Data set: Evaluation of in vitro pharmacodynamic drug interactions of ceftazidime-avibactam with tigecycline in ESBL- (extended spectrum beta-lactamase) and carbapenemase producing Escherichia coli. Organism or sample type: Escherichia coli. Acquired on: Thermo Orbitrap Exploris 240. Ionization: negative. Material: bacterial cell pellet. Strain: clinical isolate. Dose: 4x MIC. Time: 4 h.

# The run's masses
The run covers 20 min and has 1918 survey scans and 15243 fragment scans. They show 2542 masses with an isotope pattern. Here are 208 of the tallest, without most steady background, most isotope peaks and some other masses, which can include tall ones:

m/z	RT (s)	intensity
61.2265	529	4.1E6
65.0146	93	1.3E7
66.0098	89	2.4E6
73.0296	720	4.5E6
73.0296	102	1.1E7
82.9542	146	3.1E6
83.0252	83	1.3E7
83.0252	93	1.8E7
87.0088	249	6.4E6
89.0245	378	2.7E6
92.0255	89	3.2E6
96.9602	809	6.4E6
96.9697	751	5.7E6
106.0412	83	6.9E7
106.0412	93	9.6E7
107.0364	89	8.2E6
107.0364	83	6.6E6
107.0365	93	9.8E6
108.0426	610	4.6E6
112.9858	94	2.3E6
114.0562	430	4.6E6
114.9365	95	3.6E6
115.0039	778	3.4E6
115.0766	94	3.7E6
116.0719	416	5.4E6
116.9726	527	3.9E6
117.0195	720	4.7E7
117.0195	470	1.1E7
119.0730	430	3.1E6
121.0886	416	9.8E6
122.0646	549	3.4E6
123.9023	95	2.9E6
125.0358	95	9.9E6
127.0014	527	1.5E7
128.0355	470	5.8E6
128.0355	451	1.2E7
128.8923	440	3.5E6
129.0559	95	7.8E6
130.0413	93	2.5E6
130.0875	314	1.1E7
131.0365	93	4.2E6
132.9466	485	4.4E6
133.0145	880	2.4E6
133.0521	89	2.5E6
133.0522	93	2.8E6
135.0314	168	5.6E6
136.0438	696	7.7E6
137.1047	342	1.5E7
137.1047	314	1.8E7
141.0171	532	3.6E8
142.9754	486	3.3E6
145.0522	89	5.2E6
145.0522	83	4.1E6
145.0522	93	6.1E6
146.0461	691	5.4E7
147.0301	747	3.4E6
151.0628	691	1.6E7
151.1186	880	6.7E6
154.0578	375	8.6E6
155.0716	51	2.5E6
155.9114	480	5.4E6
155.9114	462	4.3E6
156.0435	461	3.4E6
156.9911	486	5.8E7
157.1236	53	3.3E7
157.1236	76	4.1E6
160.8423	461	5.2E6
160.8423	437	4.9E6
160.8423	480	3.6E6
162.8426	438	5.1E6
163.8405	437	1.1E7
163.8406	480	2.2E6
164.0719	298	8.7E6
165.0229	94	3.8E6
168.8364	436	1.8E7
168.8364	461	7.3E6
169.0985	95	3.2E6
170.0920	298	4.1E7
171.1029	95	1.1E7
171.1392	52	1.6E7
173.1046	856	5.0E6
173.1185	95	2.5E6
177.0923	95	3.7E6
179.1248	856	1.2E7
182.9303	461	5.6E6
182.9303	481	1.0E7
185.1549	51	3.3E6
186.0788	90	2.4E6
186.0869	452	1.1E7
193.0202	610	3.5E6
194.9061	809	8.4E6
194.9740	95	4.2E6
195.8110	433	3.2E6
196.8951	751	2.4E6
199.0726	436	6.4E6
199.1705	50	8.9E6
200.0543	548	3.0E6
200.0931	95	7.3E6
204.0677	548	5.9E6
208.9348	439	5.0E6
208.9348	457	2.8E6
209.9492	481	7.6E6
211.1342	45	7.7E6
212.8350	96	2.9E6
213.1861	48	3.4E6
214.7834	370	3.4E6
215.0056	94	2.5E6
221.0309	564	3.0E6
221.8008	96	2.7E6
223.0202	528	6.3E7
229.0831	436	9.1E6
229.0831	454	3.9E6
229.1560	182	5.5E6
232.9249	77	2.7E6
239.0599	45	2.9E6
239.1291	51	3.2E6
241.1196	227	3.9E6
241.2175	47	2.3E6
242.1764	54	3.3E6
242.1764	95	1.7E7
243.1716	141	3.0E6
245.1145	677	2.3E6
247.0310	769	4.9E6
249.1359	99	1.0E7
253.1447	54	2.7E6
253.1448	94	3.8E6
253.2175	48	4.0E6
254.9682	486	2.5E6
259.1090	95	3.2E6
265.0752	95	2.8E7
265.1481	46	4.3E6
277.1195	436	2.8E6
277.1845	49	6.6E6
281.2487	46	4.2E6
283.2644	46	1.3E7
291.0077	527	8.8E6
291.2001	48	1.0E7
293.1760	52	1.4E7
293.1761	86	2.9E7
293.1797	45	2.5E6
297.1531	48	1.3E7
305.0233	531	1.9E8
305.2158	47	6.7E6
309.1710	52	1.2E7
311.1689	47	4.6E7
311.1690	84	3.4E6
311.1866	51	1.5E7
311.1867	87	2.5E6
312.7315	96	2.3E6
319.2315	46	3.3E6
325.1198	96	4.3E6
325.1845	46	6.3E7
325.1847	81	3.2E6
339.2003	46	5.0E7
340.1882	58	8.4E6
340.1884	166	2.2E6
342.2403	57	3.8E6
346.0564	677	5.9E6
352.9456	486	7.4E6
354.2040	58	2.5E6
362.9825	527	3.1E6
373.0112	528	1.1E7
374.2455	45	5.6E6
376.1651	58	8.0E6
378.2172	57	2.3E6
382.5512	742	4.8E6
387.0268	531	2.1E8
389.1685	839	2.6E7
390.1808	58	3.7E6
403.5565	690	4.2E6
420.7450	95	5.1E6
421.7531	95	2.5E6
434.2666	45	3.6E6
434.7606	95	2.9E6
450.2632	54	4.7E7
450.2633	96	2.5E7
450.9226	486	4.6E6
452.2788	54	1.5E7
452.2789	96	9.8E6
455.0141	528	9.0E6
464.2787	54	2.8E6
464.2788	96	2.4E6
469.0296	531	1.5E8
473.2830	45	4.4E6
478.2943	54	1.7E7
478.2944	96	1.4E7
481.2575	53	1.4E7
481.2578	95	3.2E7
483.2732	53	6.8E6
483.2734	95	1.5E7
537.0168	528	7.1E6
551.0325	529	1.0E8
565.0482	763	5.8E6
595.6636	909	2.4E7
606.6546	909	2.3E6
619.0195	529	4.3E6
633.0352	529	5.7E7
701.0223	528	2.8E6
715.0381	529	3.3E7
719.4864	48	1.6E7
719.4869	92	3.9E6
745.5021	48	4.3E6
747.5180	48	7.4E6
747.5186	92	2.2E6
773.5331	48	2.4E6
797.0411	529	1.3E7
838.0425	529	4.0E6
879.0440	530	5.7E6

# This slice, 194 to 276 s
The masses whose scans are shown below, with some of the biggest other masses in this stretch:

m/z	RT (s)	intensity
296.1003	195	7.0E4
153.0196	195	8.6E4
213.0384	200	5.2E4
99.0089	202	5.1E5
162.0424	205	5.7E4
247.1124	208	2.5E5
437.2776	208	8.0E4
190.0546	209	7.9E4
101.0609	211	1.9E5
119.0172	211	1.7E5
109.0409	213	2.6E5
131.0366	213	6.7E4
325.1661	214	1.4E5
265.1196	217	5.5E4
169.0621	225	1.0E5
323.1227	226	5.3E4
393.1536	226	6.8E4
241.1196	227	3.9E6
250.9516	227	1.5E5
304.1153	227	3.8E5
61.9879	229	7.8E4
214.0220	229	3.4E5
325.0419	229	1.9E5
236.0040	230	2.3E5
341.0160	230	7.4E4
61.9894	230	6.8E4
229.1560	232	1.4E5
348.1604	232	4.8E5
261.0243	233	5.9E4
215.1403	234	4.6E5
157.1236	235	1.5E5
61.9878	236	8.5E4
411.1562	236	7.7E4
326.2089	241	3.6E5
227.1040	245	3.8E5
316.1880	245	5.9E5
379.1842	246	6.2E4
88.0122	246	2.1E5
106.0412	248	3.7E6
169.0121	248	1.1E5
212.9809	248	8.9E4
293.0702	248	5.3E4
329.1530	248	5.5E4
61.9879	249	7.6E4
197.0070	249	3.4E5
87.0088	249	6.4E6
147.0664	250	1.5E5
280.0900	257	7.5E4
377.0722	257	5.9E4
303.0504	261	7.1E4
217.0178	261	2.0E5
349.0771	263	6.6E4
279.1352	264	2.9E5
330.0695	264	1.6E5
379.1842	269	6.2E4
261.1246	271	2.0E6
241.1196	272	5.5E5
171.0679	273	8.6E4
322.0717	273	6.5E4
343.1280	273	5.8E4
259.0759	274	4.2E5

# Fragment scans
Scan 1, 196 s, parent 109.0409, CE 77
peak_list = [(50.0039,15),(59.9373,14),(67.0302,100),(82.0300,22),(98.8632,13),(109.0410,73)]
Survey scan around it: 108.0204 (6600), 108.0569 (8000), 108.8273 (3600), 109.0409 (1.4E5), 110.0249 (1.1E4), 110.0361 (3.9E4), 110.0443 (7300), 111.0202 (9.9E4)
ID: Likely formula C5H6N2O ([M-H]-, ion C5H5N2O-).
Ranked candidates for C5H6N2O [M-H]-: 1-Acetylimidazole, CC(=O)n1ccnc1, p=0.30 | N-[(Z)-2-cyanoethenyl]acetamide, CC(=O)NC=CC#N, p=0.05 | other, p=0.65
Annotated peaks: 50.0039 C3N- (C2H5NO lost) | 67.0302 C3H3N2- (C2H2O lost) | 82.0300 C4H4NO- (HCN lost) | 109.0410 C5H5N2O- (precursor)

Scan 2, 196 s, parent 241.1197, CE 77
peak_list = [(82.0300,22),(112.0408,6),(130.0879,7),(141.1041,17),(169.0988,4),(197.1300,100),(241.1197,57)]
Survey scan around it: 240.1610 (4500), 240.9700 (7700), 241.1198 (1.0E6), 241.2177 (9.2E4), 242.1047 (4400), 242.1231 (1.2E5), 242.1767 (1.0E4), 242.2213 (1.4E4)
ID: Likely formula C11H18N2O4 ([M-H]-, ion C11H17N2O4-).
Ranked candidates for C11H18N2O4 [M-H]-: Pyroglutamylleucine, CC(C)CC(NC(=O)C1CCC(=O)N1)C(=O)O, p=0.41 | PyroglutamylIsoleucine, CCC(C)C(NC(=O)C1CCC(=O)N1)C(=O)O, p=0.28 | 2-[(5-oxopyrrolidine-2-carbonyl)amino]hexanoic acid, CCCCC(NC(=O)C1CCC(=O)N1)C(=O)O, p=0.05 | other, p=0.26
Annotated peaks: 82.0300 C4H4NO- (C7H13NO3 lost) | 112.0408 C5H6NO2- (C6H11NO2 lost) | 130.0879 C6H12NO2- (C5H5NO2 lost) | 141.1041 C7H13N2O- (C4H4O3 lost) | 169.0988 C8H13N2O2- (C3H4O2 lost) | 197.1300 C10H17N2O2- (CO2 lost) | 241.1197 C11H17N2O4- (precursor)

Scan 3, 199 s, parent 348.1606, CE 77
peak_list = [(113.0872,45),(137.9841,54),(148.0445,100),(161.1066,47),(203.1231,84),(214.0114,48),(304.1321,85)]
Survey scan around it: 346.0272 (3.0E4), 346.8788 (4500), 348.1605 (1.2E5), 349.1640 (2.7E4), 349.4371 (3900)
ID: Tentatively Thr-Val-Met, CSCCC(NC(=O)C(NC(=O)C(N)C(C)O)C(C)C)C(=O)O or a related isomer (C14H27N3O5S, [M-H]-). This scan alone may not settle the call.
Ranked candidates for C14H27N3O5S [M-H]-: Thr-Val-Met, CSCCC(NC(=O)C(NC(=O)C(N)C(C)O)C(C)C)C(=O)O, p=0.37 | other, p=0.63
Annotated peaks: 148.0445 C5H10NO2S- | 203.1231 C9H19N2OS- (C5H7NO4 lost)

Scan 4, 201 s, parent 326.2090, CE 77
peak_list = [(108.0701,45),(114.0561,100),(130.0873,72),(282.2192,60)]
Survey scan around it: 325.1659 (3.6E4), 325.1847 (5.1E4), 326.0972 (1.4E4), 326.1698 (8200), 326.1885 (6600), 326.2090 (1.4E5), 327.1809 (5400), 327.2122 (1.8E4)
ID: Best ion formula, uncertain: C16H28N3O4-.
Ranked candidates for C16H29N3O4 [M-H]-: Ile-Val-Pro, CCC(C)C(N)C(=O)NC(C(=O)N1CCCC1C(=O)O)C(C)C, p=0.25 | Val-Leu-Pro, CC(C)CC(NC(=O)C(N)C(C)C)C(=O)N1CCCC1C(=O)O, p=0.05 | Diprotin B, CC(C)CC(NC(=O)C1CCCN1C(=O)C(N)C(C)C)C(=O)O, p=0.05 | CCC(C)C(NC(=O)C1CCCN1C(=O)C(N)C(C)C)C(=O)O, p=0.05 | Val-Ile-Pro, CCC(C)C(NC(=O)C(N)C(C)C)C(=O)N1CCCC1C(=O)O, p=0.04 | other, p=0.56
Annotated peaks: 108.0701 C6H8N2-• | 114.0561 C5H8NO2- | 130.0873 C6H12NO2- (C10H16N2O2 lost) | 282.2192 C15H28N3O2- (CO2 lost)

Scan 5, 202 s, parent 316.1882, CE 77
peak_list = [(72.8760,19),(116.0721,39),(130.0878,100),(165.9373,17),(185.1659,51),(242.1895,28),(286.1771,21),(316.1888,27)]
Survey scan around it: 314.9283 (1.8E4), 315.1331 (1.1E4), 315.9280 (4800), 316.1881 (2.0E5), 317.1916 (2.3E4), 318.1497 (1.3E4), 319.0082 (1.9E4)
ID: Tentatively Ser-Val-Leu, CC(C)CC(NC(=O)C(NC(=O)C(N)CO)C(C)C)C(=O)O or a related isomer (C14H27N3O5, [M-H]-).
Annotated peaks: 116.0721 C5H10NO2- | 130.0878 C6H12NO2- (C8H14N2O3 lost) | 185.1659 C10H21N2O- (C4H5NO4 lost) | 286.1771 C13H24N3O4- (CH2O lost) | 316.1888 C14H26N3O5- (precursor)

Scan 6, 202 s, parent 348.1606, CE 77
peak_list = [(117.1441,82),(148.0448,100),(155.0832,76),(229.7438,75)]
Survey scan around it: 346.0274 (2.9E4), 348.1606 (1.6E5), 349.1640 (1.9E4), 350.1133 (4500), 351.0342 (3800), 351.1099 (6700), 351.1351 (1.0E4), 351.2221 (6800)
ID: Tentatively Thr-Val-Met, CSCCC(NC(=O)C(NC(=O)C(N)C(C)O)C(C)C)C(=O)O or a related isomer (C14H27N3O5S, [M-H]-). This scan alone may not settle the call.
Ranked candidates for C14H27N3O5S [M-H]-: Thr-Val-Met, CSCCC(NC(=O)C(NC(=O)C(N)C(C)O)C(C)C)C(=O)O, p=0.37 | other, p=0.63
Annotated peaks: 148.0448 C5H10NO2S- | 155.0832 C7H11N2O2- (C7H15NO3S lost)

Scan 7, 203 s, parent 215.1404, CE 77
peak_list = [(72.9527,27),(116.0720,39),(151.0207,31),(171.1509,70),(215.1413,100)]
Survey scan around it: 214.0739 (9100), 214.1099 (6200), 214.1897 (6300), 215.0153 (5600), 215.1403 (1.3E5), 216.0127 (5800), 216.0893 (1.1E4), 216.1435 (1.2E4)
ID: Tentatively Valylvaline, CC(C)C(N)C(=O)NC(C(=O)O)C(C)C or a related isomer (C10H20N2O3, [M-H]-). Likely class: Carboxylic acids and derivatives.
Annotated peaks: 116.0720 C5H10NO2- (C5H9NO lost) | 171.1509 C9H19N2O- (CO2 lost) | 215.1413 C10H19N2O3- (precursor)

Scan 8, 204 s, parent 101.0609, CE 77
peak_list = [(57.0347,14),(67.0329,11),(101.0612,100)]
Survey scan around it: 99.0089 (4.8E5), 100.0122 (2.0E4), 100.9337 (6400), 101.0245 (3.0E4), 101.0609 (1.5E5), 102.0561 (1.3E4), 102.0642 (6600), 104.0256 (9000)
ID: Composition C5H9O2-; not identified further. This scan alone may not settle the call.
Ranked candidates for C5H10O2 [M-H]-: isovalerate, CC(C)CC(=O)O, p=0.26 | Pivalic acid, CC(C)(C)C(=O)O, p=0.05 | other, p=0.69
Annotated peaks: 57.0347 C3H5O- (C2H4O lost) | 101.0612 C5H9O2- (precursor)

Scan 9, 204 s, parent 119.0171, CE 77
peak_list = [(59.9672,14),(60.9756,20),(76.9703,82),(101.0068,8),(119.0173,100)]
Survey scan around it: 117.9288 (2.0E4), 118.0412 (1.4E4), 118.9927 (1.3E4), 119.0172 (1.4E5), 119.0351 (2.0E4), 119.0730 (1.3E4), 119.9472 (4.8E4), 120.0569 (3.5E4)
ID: Best ion formula, uncertain: C4H7O2S-. Likely class: Sulfonyls.
Annotated peaks: 60.9756 CHOS- (C3H6O lost) | 76.9703 CHO2S- (C3H6 lost) | 101.0068 C4H5OS- (H2O lost) | 119.0173 C4H7O2S- (precursor)

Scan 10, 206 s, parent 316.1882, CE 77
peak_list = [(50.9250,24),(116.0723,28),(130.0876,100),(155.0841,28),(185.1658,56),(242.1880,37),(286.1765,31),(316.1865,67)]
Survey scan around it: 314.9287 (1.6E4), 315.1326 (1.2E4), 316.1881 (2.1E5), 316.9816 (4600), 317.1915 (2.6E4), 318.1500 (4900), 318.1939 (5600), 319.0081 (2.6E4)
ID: Tentatively Ser-Val-Leu, CC(C)CC(NC(=O)C(NC(=O)C(N)CO)C(C)C)C(=O)O or a related isomer (C14H27N3O5, [M-H]-).
Annotated peaks: 116.0723 C5H10NO2- | 130.0876 C6H12NO2- (C8H14N2O3 lost) | 185.1658 C10H21N2O- (C4H5NO4 lost) | 242.1880 C12H24N3O2- (C2H2O3 lost) | 316.1865 C14H26N3O5- (precursor)

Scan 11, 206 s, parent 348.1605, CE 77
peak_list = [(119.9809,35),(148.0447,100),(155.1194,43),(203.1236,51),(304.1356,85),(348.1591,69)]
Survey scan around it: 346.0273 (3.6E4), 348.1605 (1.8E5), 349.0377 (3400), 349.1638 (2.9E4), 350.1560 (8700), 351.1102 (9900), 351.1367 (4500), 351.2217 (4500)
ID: Tentatively Thr-Val-Met, CSCCC(NC(=O)C(NC(=O)C(N)C(C)O)C(C)C)C(=O)O or a related isomer (C14H27N3O5S, [M-H]-).
Ranked candidates for C14H27N3O5S [M-H]-: Thr-Val-Met, CSCCC(NC(=O)C(NC(=O)C(N)C(C)O)C(C)C)C(=O)O, p=0.24 | other, p=0.76
Annotated peaks: 148.0447 C5H10NO2S- | 155.1194 C8H15N2O- (C6H11NO4S lost) | 203.1236 C9H19N2OS- (C5H7NO4 lost) | 348.1591 C14H26N3O5S- (precursor)

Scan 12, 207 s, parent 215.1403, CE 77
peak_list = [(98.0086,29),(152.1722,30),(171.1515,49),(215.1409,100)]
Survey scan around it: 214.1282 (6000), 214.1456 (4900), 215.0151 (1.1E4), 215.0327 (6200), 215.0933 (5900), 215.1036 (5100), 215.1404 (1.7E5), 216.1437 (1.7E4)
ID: Best ion formula, uncertain: C10H19N2O3-. This scan alone may not settle the call.

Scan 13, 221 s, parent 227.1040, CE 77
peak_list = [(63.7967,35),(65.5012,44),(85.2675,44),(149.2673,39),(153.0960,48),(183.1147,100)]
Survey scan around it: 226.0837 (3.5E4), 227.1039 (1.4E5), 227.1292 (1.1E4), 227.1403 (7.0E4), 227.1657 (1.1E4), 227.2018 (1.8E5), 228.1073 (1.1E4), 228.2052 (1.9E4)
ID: Composition C10H15N2O4-; not identified further. This scan alone may not settle the call. The spectrum may be mixed.

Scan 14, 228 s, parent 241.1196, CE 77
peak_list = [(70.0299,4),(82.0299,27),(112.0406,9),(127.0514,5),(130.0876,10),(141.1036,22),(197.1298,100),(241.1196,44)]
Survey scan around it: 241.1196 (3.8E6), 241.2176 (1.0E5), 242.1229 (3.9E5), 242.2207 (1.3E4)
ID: Likely formula C11H18N2O4 ([M-H]-, ion C11H17N2O4-).
Ranked candidates for C11H18N2O4 [M-H]-: Pyroglutamylleucine, CC(C)CC(NC(=O)C1CCC(=O)N1)C(=O)O, p=0.41 | PyroglutamylIsoleucine, CCC(C)C(NC(=O)C1CCC(=O)N1)C(=O)O, p=0.28 | 2-[(5-oxopyrrolidine-2-carbonyl)amino]hexanoic acid, CCCCC(NC(=O)C1CCC(=O)N1)C(=O)O, p=0.05 | other, p=0.26
Annotated peaks: 70.0299 C3H4NO- (C8H13NO3 lost) | 82.0299 C4H4NO- (C7H13NO3 lost) | 112.0406 C5H6NO2- (C6H11NO2 lost) | 127.0514 C5H7N2O2- (C6H10O2 lost) | 130.0876 C6H12NO2- (C5H5NO2 lost) | 141.1036 C7H13N2O- (C4H4O3 lost) | 197.1298 C10H17N2O2- (CO2 lost) | 241.1196 C11H17N2O4- (precursor)

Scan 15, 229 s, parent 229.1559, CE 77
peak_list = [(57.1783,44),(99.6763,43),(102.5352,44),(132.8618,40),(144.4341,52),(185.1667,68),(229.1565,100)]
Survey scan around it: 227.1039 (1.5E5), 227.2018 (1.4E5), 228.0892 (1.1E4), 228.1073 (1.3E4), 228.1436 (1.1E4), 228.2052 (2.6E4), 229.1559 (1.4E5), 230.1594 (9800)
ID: Best ion formula, uncertain: C11H21N2O3-. This scan alone may not settle the call. Much of the strong signal is not assigned to this ion.

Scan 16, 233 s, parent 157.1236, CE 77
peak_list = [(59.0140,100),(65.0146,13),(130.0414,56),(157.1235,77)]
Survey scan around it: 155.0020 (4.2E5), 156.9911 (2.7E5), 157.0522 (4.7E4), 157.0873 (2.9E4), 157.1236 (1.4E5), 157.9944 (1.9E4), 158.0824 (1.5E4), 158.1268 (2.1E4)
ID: Likely formula C9H18O2 ([M-H]-, ion C9H17O2-).
Ranked candidates for C9H18O2 [M-H]-: 3,5,5-trimethyl-hexanoic acid, CC(CC(=O)O)CC(C)(C)C, p=0.10 | other, p=0.90
Annotated peaks: 59.0140 C2H3O2- (C7H14 lost) | 157.1235 C9H17O2- (precursor)

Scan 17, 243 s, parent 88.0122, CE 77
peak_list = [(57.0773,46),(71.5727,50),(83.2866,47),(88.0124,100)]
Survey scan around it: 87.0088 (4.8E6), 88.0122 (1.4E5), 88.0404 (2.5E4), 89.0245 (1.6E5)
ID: Composition C3H3O3-; not identified further. What was isolated is the M+1 isotope of that ion.

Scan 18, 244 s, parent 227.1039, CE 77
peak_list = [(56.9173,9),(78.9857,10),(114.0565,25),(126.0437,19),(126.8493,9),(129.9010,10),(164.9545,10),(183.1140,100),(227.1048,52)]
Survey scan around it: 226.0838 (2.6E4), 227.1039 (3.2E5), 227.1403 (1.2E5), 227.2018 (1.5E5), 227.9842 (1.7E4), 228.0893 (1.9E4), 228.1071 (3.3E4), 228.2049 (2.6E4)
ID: Likely formula C10H16N2O4 ([M-H]-, ion C10H15N2O4-).
Annotated peaks: 114.0565 C5H8NO2- (C5H7NO2 lost) | 126.0437 C5H6N2O2-• | 183.1140 C9H15N2O2- (CO2 lost) | 227.1048 C10H15N2O4- (precursor)

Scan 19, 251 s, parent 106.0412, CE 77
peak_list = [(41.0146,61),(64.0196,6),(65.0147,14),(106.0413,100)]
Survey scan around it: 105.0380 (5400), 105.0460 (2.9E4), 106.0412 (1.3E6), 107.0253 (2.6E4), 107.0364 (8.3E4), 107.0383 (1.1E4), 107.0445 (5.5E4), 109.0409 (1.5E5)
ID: Likely formula C5H5N3 ([M-H]-, ion C5H4N3-).
Ranked candidates for C5H5N3 [M-H]-: 5-ethynyl-1H-imidazol-2-amine, C#Cc1cnc(N)[nH]1, p=0.11 | CC(CC#N)=NC#N (in silico), p=0.04 | other, p=0.85
Annotated peaks: 64.0196 C4H2N- (CH2N2 lost) | 65.0147 C3HN2- (C2H3N lost) | 106.0413 C5H4N3- (precursor)

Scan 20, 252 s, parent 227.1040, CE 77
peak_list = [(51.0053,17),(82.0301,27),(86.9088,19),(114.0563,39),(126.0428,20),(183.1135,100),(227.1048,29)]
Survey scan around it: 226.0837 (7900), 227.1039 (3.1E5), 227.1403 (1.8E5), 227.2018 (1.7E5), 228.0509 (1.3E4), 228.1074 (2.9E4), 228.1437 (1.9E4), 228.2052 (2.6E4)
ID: Likely formula C10H16N2O4 ([M-H]-, ion C10H15N2O4-).
Annotated peaks: 82.0301 C4H4NO- (C6H11NO3 lost) | 114.0563 C5H8NO2- (C5H7NO2 lost) | 126.0428 C5H6N2O2-• | 183.1135 C9H15N2O2- (CO2 lost) | 227.1048 C10H15N2O4- (precursor)

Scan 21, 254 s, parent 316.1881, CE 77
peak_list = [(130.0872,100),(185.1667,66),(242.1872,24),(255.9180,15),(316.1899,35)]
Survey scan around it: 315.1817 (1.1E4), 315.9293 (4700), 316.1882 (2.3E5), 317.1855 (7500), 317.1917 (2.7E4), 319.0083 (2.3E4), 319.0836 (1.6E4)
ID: Likely formula C14H27N3O5 ([M-H]-, ion C14H26N3O5-).
Ranked candidates for C14H27N3O5 [M-H]-: Ser-Val-Ile, CCC(C)C(NC(=O)C(NC(=O)C(N)CO)C(C)C)C(=O)O, p=0.11 | Ser-Val-Leu, CC(C)CC(NC(=O)C(NC(=O)C(N)CO)C(C)C)C(=O)O, p=0.07 | other, p=0.82
Annotated peaks: 130.0872 C6H12NO2- (C8H14N2O3 lost) | 185.1667 C10H21N2O- (C4H5NO4 lost) | 242.1872 C12H24N3O2- (C2H2O3 lost) | 316.1899 C14H26N3O5- (precursor)

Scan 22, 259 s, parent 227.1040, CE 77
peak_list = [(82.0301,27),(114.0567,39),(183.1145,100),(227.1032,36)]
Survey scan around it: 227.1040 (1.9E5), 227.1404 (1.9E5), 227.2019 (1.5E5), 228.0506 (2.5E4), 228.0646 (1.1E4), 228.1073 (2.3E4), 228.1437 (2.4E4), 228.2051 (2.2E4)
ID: Likely formula C10H16N2O4 ([M-H]-, ion C10H15N2O4-).
Ranked candidates for C10H16N2O4 [M-H]-: Pyroglutamylvaline, CC(C)C(NC(=O)C1CCC(=O)N1)C(=O)O, p=0.28 | 3-(3,6-dioxo-5-propan-2-ylpiperazin-2-yl)propanoic acid, CC(C)C1NC(=O)C(CCC(=O)O)NC1=O, p=0.08 | other, p=0.64
Annotated peaks: 82.0301 C4H4NO- (C6H11NO3 lost) | 114.0567 C5H8NO2- (C5H7NO2 lost) | 183.1145 C9H15N2O2- (CO2 lost) | 227.1032 C10H15N2O4- (precursor)

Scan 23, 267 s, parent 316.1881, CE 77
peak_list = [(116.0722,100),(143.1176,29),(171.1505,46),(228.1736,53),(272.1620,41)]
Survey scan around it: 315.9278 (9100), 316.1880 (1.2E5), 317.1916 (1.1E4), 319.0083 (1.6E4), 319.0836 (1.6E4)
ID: Tentatively Thr-Val-Val, CC(C)C(NC(=O)C(NC(=O)C(N)C(C)O)C(C)C)C(=O)O or a related isomer (C14H27N3O5, [M-H]-).
Annotated peaks: 116.0722 C5H10NO2- | 171.1505 C9H19N2O- (C5H7NO4 lost) | 272.1620 C12H22N3O4- (C2H4O lost)

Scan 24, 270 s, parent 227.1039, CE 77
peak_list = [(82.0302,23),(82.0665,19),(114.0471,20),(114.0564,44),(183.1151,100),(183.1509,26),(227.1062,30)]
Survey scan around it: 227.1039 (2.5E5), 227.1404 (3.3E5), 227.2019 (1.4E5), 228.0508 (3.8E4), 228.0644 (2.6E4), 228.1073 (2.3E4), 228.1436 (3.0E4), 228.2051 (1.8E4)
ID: Tentatively Pyroglutamylvaline, CC(C)C(NC(=O)C1CCC(=O)N1)C(=O)O or a related isomer (C10H16N2O4, [M-H]-). The spectrum may be mixed.
Ranked candidates for C10H16N2O4 [M-H]-: Pyroglutamylvaline, CC(C)C(NC(=O)C1CCC(=O)N1)C(=O)O, p=0.18 | 2-[(5-oxopyrrolidine-2-carbonyl)amino]pentanoic acid, CCCC(NC(=O)C1CCC(=O)N1)C(=O)O, p=0.04 | other, p=0.78
Annotated peaks: 82.0302 C4H4NO- (C6H11NO3 lost) | 82.0665 C5H8N- (C5H7NO4 lost) | 114.0471 C9H6-• | 114.0564 C5H8NO2- (C5H7NO2 lost) | 183.1151 C9H15N2O2- (CO2 lost) | 227.1062 C10H15N2O4- (precursor)

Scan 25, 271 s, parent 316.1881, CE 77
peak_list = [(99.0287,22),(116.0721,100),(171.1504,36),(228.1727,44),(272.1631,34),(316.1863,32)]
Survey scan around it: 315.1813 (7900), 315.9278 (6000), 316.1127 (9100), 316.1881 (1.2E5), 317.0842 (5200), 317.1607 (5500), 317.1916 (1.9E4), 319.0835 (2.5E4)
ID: Tentatively Thr-Val-Val, CC(C)C(NC(=O)C(NC(=O)C(N)C(C)O)C(C)C)C(=O)O or a related isomer (C14H27N3O5, [M-H]-).
Annotated peaks: 116.0721 C5H10NO2- | 171.1504 C9H19N2O- (C5H7NO4 lost) | 228.1727 C11H22N3O2- (C3H4O3 lost) | 316.1863 C14H26N3O5- (precursor)

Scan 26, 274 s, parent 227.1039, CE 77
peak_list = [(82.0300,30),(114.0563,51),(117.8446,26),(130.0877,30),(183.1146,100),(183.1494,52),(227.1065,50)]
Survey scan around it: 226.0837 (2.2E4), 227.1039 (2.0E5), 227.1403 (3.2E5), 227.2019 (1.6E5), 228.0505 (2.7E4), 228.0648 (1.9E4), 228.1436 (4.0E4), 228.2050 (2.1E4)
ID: Likely formula C10H16N2O4 ([M-H]-, ion C10H15N2O4-).
Ranked candidates for C10H16N2O4 [M-H]-: Pyroglutamylvaline, CC(C)C(NC(=O)C1CCC(=O)N1)C(=O)O, p=0.18 | other, p=0.82
Annotated peaks: 82.0300 C4H4NO- (C6H11NO3 lost) | 114.0563 C5H8NO2- (C5H7NO2 lost) | 130.0877 C6H12NO2- (C4H3NO2 lost) | 183.1146 C9H15N2O2- (CO2 lost) | 227.1065 C10H15N2O4- (precursor)

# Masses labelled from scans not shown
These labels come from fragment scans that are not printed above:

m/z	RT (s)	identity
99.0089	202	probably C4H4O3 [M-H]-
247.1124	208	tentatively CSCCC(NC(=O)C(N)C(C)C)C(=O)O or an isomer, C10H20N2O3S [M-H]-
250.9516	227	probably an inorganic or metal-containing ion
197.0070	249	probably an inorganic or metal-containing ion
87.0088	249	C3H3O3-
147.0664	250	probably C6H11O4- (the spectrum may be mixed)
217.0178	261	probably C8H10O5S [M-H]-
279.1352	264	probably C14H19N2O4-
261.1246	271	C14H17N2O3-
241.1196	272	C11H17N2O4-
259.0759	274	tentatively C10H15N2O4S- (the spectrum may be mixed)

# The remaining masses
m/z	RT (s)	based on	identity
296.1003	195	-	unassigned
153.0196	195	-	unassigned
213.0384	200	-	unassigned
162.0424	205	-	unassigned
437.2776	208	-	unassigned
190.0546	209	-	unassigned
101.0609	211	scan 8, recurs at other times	probably C5H9O2- (perhaps background, or a peak's tail)
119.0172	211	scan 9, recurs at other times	tentatively C4H7O2S- (perhaps background, or a peak's tail)
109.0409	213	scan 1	probably C5H6N2O [M-H]-
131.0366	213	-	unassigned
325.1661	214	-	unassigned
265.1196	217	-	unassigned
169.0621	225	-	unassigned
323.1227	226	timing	probably [M-H+CH3COONa]- of the molecule that gives 241.1196 (C11H18N2O4)
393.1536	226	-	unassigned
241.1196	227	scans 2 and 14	probably C11H18N2O4 [M-H]-
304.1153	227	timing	probably [M+NO3]- of the molecule that gives 241.1196 (C11H18N2O4)
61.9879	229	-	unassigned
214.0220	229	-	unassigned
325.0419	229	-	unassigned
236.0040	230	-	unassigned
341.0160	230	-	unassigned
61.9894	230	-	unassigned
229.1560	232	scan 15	tentatively C11H21N2O3- (the spectrum may be mixed)
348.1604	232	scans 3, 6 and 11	tentatively Thr-Val-Met or an isomer, C14H27N3O5S [M-H]-
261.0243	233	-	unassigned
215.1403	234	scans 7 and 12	tentatively Valylvaline or an isomer, C10H20N2O3 [M-H]-
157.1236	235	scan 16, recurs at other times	probably C9H18O2 [M-H]- (perhaps background, or a peak's tail)
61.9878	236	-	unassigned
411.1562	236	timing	probably [M+NO3]- of the molecule that gives 348.1604 (tentatively Thr-Val-Met or an isomer)
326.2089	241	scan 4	tentatively C16H28N3O4-
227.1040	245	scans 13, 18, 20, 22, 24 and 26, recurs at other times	tentatively Pyroglutamylvaline or an isomer, C10H16N2O4 [M-H]- (the spectrum may be mixed) (perhaps background, or a peak's tail)
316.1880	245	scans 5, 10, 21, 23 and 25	tentatively Ser-Val-Leu or an isomer, C14H27N3O5 [M-H]-
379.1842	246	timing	probably [M+NO3]- of the molecule that gives 316.1880 (tentatively Ser-Val-Leu or an isomer)
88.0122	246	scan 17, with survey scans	probably an isotope peak of 87.0088
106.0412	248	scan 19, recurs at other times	probably C5H5N3 [M-H]- (perhaps background, or a peak's tail)
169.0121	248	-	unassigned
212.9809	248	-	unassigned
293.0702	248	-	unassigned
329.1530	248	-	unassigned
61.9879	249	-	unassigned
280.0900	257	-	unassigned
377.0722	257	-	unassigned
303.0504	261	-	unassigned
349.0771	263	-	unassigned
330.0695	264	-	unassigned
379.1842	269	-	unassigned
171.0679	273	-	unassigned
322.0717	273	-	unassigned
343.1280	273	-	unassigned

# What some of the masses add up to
- At 227 s, 3 masses probably come from one molecule, C11H18N2O4: 241.1196 [M-H]-, 304.1153 [M+NO3]- and 323.1227 [M-H+CH3COONa]-.
- At 232 s, 2 masses probably come from one molecule, tentatively Thr-Val-Met or an isomer (C14H27N3O5S): 348.1604 [M-H]- and 411.1562 [M+NO3]-.
- At 245 s, 2 masses probably come from one molecule, tentatively Ser-Val-Leu or an isomer (C14H27N3O5): 316.1880 [M-H]- and 379.1842 [M+NO3]-.